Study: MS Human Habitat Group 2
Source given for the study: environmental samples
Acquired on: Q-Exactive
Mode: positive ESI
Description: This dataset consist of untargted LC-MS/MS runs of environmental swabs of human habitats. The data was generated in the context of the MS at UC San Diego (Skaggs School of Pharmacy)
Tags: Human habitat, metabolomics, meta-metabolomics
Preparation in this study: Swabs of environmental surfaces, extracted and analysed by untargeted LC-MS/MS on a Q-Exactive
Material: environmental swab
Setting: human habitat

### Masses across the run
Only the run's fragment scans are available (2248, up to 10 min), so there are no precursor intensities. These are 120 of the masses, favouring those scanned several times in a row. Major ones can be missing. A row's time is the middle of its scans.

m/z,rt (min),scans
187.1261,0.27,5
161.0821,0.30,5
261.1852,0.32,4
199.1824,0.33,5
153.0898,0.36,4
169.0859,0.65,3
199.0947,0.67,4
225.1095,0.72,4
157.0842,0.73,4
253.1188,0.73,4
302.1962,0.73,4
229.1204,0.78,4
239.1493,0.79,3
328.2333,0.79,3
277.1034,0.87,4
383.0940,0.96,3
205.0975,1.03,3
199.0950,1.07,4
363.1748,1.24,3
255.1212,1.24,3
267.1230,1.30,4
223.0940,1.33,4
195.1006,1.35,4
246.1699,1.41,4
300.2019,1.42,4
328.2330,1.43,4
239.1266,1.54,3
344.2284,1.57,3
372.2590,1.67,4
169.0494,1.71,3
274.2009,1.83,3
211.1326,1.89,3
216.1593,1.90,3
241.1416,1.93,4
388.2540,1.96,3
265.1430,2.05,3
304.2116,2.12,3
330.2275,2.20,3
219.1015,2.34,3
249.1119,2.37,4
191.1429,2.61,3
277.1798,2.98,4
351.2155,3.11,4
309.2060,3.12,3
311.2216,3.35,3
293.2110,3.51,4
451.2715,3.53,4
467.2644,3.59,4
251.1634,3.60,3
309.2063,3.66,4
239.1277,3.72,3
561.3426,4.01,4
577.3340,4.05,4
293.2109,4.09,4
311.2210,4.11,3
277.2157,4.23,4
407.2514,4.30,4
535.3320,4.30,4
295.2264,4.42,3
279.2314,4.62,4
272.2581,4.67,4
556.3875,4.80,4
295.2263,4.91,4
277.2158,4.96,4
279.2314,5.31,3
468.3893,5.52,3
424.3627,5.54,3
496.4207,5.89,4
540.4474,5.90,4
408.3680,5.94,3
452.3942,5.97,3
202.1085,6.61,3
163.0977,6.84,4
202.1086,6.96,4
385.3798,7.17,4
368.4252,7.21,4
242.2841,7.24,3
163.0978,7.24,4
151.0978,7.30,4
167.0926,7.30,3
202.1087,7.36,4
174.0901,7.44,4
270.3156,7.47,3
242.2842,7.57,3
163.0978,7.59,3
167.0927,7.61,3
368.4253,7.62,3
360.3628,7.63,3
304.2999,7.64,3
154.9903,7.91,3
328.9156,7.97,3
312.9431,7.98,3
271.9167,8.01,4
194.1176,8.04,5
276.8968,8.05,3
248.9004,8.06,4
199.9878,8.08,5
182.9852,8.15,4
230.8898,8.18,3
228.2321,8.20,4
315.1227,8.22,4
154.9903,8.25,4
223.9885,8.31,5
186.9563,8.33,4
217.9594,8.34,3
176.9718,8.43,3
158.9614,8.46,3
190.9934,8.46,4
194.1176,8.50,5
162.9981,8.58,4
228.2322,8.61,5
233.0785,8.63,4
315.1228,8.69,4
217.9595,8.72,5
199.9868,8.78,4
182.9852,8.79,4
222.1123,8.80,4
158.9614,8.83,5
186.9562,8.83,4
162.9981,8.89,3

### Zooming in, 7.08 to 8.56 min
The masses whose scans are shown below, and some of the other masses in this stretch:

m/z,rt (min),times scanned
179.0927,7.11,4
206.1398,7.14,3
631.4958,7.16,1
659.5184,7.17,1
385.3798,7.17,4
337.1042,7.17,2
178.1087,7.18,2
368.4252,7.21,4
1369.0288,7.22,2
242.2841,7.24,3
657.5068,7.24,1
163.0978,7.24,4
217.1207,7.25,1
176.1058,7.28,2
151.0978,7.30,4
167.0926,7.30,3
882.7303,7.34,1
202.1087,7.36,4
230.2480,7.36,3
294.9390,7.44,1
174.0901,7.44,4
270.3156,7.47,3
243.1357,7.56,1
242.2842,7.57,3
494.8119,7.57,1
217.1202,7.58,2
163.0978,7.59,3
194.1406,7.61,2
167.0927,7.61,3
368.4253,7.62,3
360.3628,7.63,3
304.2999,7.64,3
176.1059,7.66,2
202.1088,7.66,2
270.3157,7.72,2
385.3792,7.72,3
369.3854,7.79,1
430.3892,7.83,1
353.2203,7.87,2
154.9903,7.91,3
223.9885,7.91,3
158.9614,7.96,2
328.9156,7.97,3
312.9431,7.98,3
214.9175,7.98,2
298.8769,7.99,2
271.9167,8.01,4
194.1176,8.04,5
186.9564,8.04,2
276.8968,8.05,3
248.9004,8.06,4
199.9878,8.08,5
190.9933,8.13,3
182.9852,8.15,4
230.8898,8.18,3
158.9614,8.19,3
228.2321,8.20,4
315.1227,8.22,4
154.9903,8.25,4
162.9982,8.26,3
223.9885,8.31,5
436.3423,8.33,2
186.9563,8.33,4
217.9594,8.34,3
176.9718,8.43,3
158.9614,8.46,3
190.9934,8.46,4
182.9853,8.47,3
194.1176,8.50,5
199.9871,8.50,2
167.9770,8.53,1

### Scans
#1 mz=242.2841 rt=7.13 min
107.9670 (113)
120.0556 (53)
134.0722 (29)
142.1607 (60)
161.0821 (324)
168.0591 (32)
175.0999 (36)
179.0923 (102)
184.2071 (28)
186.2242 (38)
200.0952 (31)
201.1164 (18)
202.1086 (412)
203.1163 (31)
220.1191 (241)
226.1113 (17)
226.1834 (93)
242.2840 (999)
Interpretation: Tentative composition C16H36N+. Much of the strong signal is not assigned to this ion.

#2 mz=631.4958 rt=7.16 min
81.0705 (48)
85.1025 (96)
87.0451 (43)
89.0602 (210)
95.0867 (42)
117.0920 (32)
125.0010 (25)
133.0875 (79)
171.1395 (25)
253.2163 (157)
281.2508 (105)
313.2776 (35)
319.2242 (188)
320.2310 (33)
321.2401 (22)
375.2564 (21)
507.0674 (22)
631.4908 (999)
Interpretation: By mass alone: 117.0920 C6H13O2+, 89.0602 C4H9O2+, 81.0705 C6H9+. Commonly read as 89.0602 (polyethylene glycol unit), though other structures fit. Formula: undetermined. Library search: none.

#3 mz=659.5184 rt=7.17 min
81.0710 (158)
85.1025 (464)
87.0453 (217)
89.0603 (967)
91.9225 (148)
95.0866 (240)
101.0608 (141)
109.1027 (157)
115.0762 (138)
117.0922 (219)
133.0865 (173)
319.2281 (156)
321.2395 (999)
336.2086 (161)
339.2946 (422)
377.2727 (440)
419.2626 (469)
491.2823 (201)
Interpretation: Tentative composition C39H72NaO6+.

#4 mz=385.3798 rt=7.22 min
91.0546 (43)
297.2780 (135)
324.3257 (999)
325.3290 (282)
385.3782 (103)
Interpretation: Likely formula C23H48N2O2 ([M+H]+, ion C23H49N2O2+). Confidence 0.72.
Ranked candidates for C23H48N2O2 [M+H]+: N,N-dimethyl-3-(octadecanoylamino)propan-1-amine oxide, CCCCCCCCCCCCCCCCCC(=O)NCCC[N+](C)(C)[O-]: 49%; not listed: 51%
Peaks: 385.3782 precursor; 324.3257 C21H42NO+ (loss of C2H7NO); 297.2780 C19H37O2+ (loss of C4H12N2); 91.0546 C7H7+

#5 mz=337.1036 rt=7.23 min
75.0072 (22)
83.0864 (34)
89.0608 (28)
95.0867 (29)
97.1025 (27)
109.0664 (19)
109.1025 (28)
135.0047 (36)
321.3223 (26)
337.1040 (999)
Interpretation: Tentative composition C18H18NaO5+.

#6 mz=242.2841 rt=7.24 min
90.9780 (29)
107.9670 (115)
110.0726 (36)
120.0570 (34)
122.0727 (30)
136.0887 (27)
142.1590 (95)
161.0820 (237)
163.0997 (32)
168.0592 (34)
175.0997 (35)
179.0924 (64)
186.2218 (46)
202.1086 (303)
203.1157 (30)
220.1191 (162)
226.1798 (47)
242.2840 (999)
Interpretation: Tentative composition C16H36N+.

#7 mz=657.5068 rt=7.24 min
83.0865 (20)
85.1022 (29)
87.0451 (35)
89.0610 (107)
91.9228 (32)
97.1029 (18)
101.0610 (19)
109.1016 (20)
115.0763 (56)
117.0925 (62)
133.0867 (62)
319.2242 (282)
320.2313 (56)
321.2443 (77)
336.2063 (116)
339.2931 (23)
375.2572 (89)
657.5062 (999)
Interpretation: Tentative composition C39H70NaO6+.
Peaks: 657.5062 precursor; 321.2443 C20H33O3+; 319.2242 C18H32NaO3+; 115.0763 C6H11O2+; 109.1016 C8H13+; 87.0451 C4H7O2+; 85.1022 C6H13+; 83.0865 C6H11+

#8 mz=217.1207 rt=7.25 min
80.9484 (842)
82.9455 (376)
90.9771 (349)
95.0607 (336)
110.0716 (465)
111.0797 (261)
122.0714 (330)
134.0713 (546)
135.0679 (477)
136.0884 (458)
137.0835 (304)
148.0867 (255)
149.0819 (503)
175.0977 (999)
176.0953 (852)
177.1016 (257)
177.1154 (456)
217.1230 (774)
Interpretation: By mass alone: 148.0867 C8H10N3+, 134.0713 C7H8N3+, 122.0714 C6H8N3+, 95.0607 C5H7N2+. Formula: undetermined. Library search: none.

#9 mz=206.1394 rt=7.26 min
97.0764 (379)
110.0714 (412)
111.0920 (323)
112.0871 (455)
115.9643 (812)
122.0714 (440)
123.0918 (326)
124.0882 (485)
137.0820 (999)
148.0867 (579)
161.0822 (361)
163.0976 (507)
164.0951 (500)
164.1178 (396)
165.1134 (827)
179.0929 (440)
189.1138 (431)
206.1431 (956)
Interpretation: Mass differences fit NH3 to 189.1138, C2H7N to 161.0822. By mass alone: 164.1178 C9H14N3+, 148.0867 C8H10N3+, 122.0714 C6H8N3+, 112.0871 C5H10N3+, 111.0920 C6H11N2+, 110.0714 C5H8N3+, 97.0764 C5H9N2+. Commonly read as 110.0714 (histidine immonium), though other structures fit. Formula: undetermined. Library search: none.

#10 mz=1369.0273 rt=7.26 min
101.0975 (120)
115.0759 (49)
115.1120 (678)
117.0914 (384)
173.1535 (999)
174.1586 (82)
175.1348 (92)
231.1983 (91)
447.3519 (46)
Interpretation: By mass alone: 117.0914 C6H13O2+, 115.1120 C7H15O+. Formula: undetermined. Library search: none.

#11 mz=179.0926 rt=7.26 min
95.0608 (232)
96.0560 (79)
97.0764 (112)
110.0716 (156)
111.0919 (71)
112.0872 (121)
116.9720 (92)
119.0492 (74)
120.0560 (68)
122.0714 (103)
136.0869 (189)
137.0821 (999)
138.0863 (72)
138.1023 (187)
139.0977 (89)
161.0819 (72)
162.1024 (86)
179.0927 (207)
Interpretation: Likely formula C8H10N4O ([M+H]+, ion C8H11N4O+). Confidence 0.83.
Peaks: 179.0927 precursor; 161.0819 C8H9N4+ (loss of H2O); 137.0821 C6H9N4+ (loss of C2H2O); 136.0869 C7H10N3+ (loss of HNCO); 122.0714 C6H8N3+ (loss of C2H3NO); 120.0560 C6H6N3+ (loss of C2H5NO); 112.0872 C5H10N3+ (loss of C3HNO); 111.0919 C6H11N2+ (loss of C2N2O); 110.0716 C5H8N3+ (loss of C3H3NO); 97.0764 C5H9N2+ (loss of C3H2N2O); 96.0560 C4H6N3+ (loss of C4H5NO); 95.0608 C5H7N2+ (loss of C3H4N2O)

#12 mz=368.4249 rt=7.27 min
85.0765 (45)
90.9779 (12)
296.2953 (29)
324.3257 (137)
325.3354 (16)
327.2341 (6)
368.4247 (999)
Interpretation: Tentative composition C25H54N+. A better scan would help confirm this.

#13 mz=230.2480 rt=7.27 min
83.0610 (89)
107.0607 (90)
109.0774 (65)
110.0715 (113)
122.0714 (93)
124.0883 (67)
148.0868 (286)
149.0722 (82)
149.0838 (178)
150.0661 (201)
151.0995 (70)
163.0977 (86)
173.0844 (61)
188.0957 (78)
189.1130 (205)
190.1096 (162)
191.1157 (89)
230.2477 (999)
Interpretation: Tentative composition C14H32NO+. A better scan would help confirm this.

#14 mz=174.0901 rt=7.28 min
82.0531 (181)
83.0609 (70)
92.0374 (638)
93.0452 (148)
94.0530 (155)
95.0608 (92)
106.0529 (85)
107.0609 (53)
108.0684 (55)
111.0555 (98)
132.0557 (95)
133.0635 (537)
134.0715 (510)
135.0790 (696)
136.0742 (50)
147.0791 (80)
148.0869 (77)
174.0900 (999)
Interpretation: Mass differences fit HCN to 147.0791. By mass alone: 134.0715 C7H8N3+, 132.0557 C7H6N3+, 107.0609 C6H7N2+. Formula: undetermined. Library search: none.

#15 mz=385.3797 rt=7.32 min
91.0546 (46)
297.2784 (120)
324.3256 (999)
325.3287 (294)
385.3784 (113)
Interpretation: Likely formula C23H48N2O2 ([M+H]+, ion C23H49N2O2+). Confidence 0.72.
Ranked candidates for C23H48N2O2 [M+H]+: N,N-dimethyl-3-(octadecanoylamino)propan-1-amine oxide, CCCCCCCCCCCCCCCCCC(=O)NCCC[N+](C)(C)[O-]: 49%; not listed: 51%
Peaks: 385.3784 precursor; 324.3256 C21H42NO+ (loss of C2H7NO); 297.2784 C19H37O2+ (loss of C4H12N2); 91.0546 C7H7+

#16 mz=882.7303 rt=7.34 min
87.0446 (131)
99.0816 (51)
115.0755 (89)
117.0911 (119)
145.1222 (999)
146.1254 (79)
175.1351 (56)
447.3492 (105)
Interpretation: By mass alone: 117.0911 C6H13O2+, 115.0755 C6H11O2+, 87.0446 C4H7O2+. Formula: undetermined. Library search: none.

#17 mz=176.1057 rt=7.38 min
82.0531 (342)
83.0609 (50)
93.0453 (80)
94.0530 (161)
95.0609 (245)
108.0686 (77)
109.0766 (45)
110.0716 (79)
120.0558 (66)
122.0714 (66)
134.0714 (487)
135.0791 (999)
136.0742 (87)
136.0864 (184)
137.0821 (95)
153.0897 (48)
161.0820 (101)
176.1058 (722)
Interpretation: By mass alone: 136.0864 C7H10N3+, 134.0714 C7H8N3+, 122.0714 C6H8N3+, 120.0558 C6H6N3+. Formula: undetermined. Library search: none.

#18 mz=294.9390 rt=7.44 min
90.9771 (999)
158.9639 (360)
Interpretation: Likely salt cluster ion. Confidence 0.80.

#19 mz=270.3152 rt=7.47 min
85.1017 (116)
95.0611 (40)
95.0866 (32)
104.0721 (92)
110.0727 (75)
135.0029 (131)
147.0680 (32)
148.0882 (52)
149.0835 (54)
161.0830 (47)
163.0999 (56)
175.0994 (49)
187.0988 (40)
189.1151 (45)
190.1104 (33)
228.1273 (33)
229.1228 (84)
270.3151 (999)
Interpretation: Tentative composition C18H40N+.

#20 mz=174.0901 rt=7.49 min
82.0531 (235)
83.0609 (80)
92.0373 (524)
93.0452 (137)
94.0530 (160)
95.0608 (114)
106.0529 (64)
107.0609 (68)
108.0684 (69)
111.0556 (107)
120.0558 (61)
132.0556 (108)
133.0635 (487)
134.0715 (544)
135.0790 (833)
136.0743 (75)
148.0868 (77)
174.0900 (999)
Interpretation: By mass alone: 134.0715 C7H8N3+, 132.0556 C7H6N3+, 120.0558 C6H6N3+, 107.0609 C6H7N2+. Formula: undetermined. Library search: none.

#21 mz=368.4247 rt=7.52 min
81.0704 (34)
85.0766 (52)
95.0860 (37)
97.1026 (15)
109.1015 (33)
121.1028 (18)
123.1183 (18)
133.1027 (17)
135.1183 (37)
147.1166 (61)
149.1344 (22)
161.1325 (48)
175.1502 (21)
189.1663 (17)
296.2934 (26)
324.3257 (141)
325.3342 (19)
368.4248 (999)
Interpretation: By mass alone: 161.1325 C12H17+, 147.1166 C11H15+, 109.1015 C8H13+, 95.0860 C7H11+, 85.0766 C4H9N2+, 81.0704 C6H9+. Formula: undetermined. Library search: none.

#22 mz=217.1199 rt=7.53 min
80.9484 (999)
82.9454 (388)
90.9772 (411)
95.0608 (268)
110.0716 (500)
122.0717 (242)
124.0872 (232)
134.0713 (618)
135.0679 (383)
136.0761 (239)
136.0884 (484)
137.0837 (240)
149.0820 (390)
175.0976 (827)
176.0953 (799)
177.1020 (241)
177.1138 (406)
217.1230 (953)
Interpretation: By mass alone: 134.0713 C7H8N3+, 95.0608 C5H7N2+. Formula: undetermined. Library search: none.

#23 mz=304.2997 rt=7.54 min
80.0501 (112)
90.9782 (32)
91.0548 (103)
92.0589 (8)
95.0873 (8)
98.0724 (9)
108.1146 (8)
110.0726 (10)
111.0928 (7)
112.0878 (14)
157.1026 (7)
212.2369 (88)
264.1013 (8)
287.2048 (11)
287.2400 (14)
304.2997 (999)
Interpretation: Benzododecinium, CCCCCCCCCCCC[N+](C)(C)Cc1ccccc1 or a close isomer (C21H38N, [M]+). Confidence 0.90. Class: Benzene and substituted derivatives. A better scan would help confirm this.
Peaks: 304.2997 precursor; 212.2369 C14H30N+ (loss of C7H8); 91.0548 C7H7+; 80.0501 C5H6N+

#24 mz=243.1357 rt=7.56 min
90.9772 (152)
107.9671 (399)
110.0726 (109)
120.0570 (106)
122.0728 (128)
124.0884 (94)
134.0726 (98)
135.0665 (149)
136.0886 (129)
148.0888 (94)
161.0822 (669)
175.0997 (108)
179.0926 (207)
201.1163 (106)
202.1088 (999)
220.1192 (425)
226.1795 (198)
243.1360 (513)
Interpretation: Composition C12H15N6+; not identified further. Another ion of the same compound would help confirm this.

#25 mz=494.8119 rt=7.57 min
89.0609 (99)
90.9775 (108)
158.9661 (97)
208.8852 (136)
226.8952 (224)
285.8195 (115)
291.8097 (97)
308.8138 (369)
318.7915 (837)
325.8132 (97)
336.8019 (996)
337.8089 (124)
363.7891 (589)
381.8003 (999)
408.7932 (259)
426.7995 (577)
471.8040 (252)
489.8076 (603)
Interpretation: Likely inorganic or metal-containing ion. Confidence 0.80.

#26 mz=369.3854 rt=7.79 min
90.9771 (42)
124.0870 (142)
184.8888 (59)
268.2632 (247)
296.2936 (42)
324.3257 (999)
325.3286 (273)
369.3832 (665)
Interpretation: By mass alone: 124.0870 C6H10N3+. Ranked ion formulas (unconfirmed): C23H49N2O+, score 0.14. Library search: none.

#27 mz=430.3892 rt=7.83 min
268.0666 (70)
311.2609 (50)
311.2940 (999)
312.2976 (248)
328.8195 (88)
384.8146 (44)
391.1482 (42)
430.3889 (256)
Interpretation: Ranked ion formulas (unconfirmed): C25H52NO4+, score 0.11. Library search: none.

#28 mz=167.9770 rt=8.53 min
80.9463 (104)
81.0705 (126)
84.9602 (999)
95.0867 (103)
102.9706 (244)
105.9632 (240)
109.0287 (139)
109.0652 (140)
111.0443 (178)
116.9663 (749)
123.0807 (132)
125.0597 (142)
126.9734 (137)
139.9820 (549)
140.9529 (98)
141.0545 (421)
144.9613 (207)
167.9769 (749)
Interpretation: Likely inorganic or metal-containing ion. Confidence 0.80.

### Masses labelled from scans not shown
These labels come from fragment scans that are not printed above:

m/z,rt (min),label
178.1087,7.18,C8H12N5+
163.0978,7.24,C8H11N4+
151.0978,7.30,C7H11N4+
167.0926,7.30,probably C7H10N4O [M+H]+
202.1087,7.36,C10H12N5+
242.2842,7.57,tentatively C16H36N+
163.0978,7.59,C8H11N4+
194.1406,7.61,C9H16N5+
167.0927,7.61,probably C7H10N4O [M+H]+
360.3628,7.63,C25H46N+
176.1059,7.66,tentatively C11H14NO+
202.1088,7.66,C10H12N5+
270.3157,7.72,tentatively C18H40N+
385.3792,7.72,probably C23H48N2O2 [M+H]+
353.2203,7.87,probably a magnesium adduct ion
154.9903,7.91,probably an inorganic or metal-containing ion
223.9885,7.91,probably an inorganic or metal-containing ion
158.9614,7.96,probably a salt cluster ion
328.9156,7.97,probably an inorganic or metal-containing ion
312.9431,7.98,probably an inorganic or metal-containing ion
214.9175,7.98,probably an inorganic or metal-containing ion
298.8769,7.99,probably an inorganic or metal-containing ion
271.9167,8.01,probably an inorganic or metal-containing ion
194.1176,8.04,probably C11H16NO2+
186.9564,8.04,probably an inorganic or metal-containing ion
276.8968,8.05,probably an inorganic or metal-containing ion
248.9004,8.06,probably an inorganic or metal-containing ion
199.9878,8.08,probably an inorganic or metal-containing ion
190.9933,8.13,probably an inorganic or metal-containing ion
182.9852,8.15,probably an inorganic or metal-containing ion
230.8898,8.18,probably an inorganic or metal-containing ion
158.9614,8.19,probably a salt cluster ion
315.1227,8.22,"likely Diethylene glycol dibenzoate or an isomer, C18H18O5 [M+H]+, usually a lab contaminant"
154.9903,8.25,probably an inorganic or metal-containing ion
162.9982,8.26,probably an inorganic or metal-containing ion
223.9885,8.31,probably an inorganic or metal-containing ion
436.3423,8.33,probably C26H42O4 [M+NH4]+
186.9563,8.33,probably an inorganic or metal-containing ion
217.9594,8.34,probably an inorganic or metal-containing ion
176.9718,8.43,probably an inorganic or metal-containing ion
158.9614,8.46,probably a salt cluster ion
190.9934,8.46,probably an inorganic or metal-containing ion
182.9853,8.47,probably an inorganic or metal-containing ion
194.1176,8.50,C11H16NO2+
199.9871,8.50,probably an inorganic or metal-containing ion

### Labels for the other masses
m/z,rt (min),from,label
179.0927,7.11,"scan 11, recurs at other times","probably C8H10N4O [M+H]+ (perhaps background, or a peak's tail)"
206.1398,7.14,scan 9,not assigned
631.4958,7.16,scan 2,not assigned
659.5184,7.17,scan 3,tentatively C39H72NaO6+
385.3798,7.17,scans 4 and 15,probably C23H48N2O2 [M+H]+
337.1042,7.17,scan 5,tentatively C18H18NaO5+
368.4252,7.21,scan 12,tentatively C25H54N+
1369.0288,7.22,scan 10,not assigned
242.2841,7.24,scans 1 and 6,tentatively C16H36N+ (the spectrum may be mixed)
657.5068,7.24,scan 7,tentatively C39H70NaO6+
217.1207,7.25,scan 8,not assigned
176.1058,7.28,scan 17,not assigned
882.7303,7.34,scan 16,not assigned
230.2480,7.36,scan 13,tentatively C14H32NO+
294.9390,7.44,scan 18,probably a salt cluster ion
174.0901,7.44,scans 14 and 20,not assigned
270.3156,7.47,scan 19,tentatively C18H40N+
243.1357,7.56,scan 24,probably C12H15N6+
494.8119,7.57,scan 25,probably an inorganic or metal-containing ion
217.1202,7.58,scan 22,not assigned
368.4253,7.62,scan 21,not assigned
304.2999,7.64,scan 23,"likely Benzododecinium or an isomer, C21H38N [M]+, usually a lab contaminant"
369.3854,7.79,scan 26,not assigned
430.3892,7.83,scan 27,not assigned
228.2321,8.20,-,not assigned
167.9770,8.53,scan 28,probably an inorganic or metal-containing ion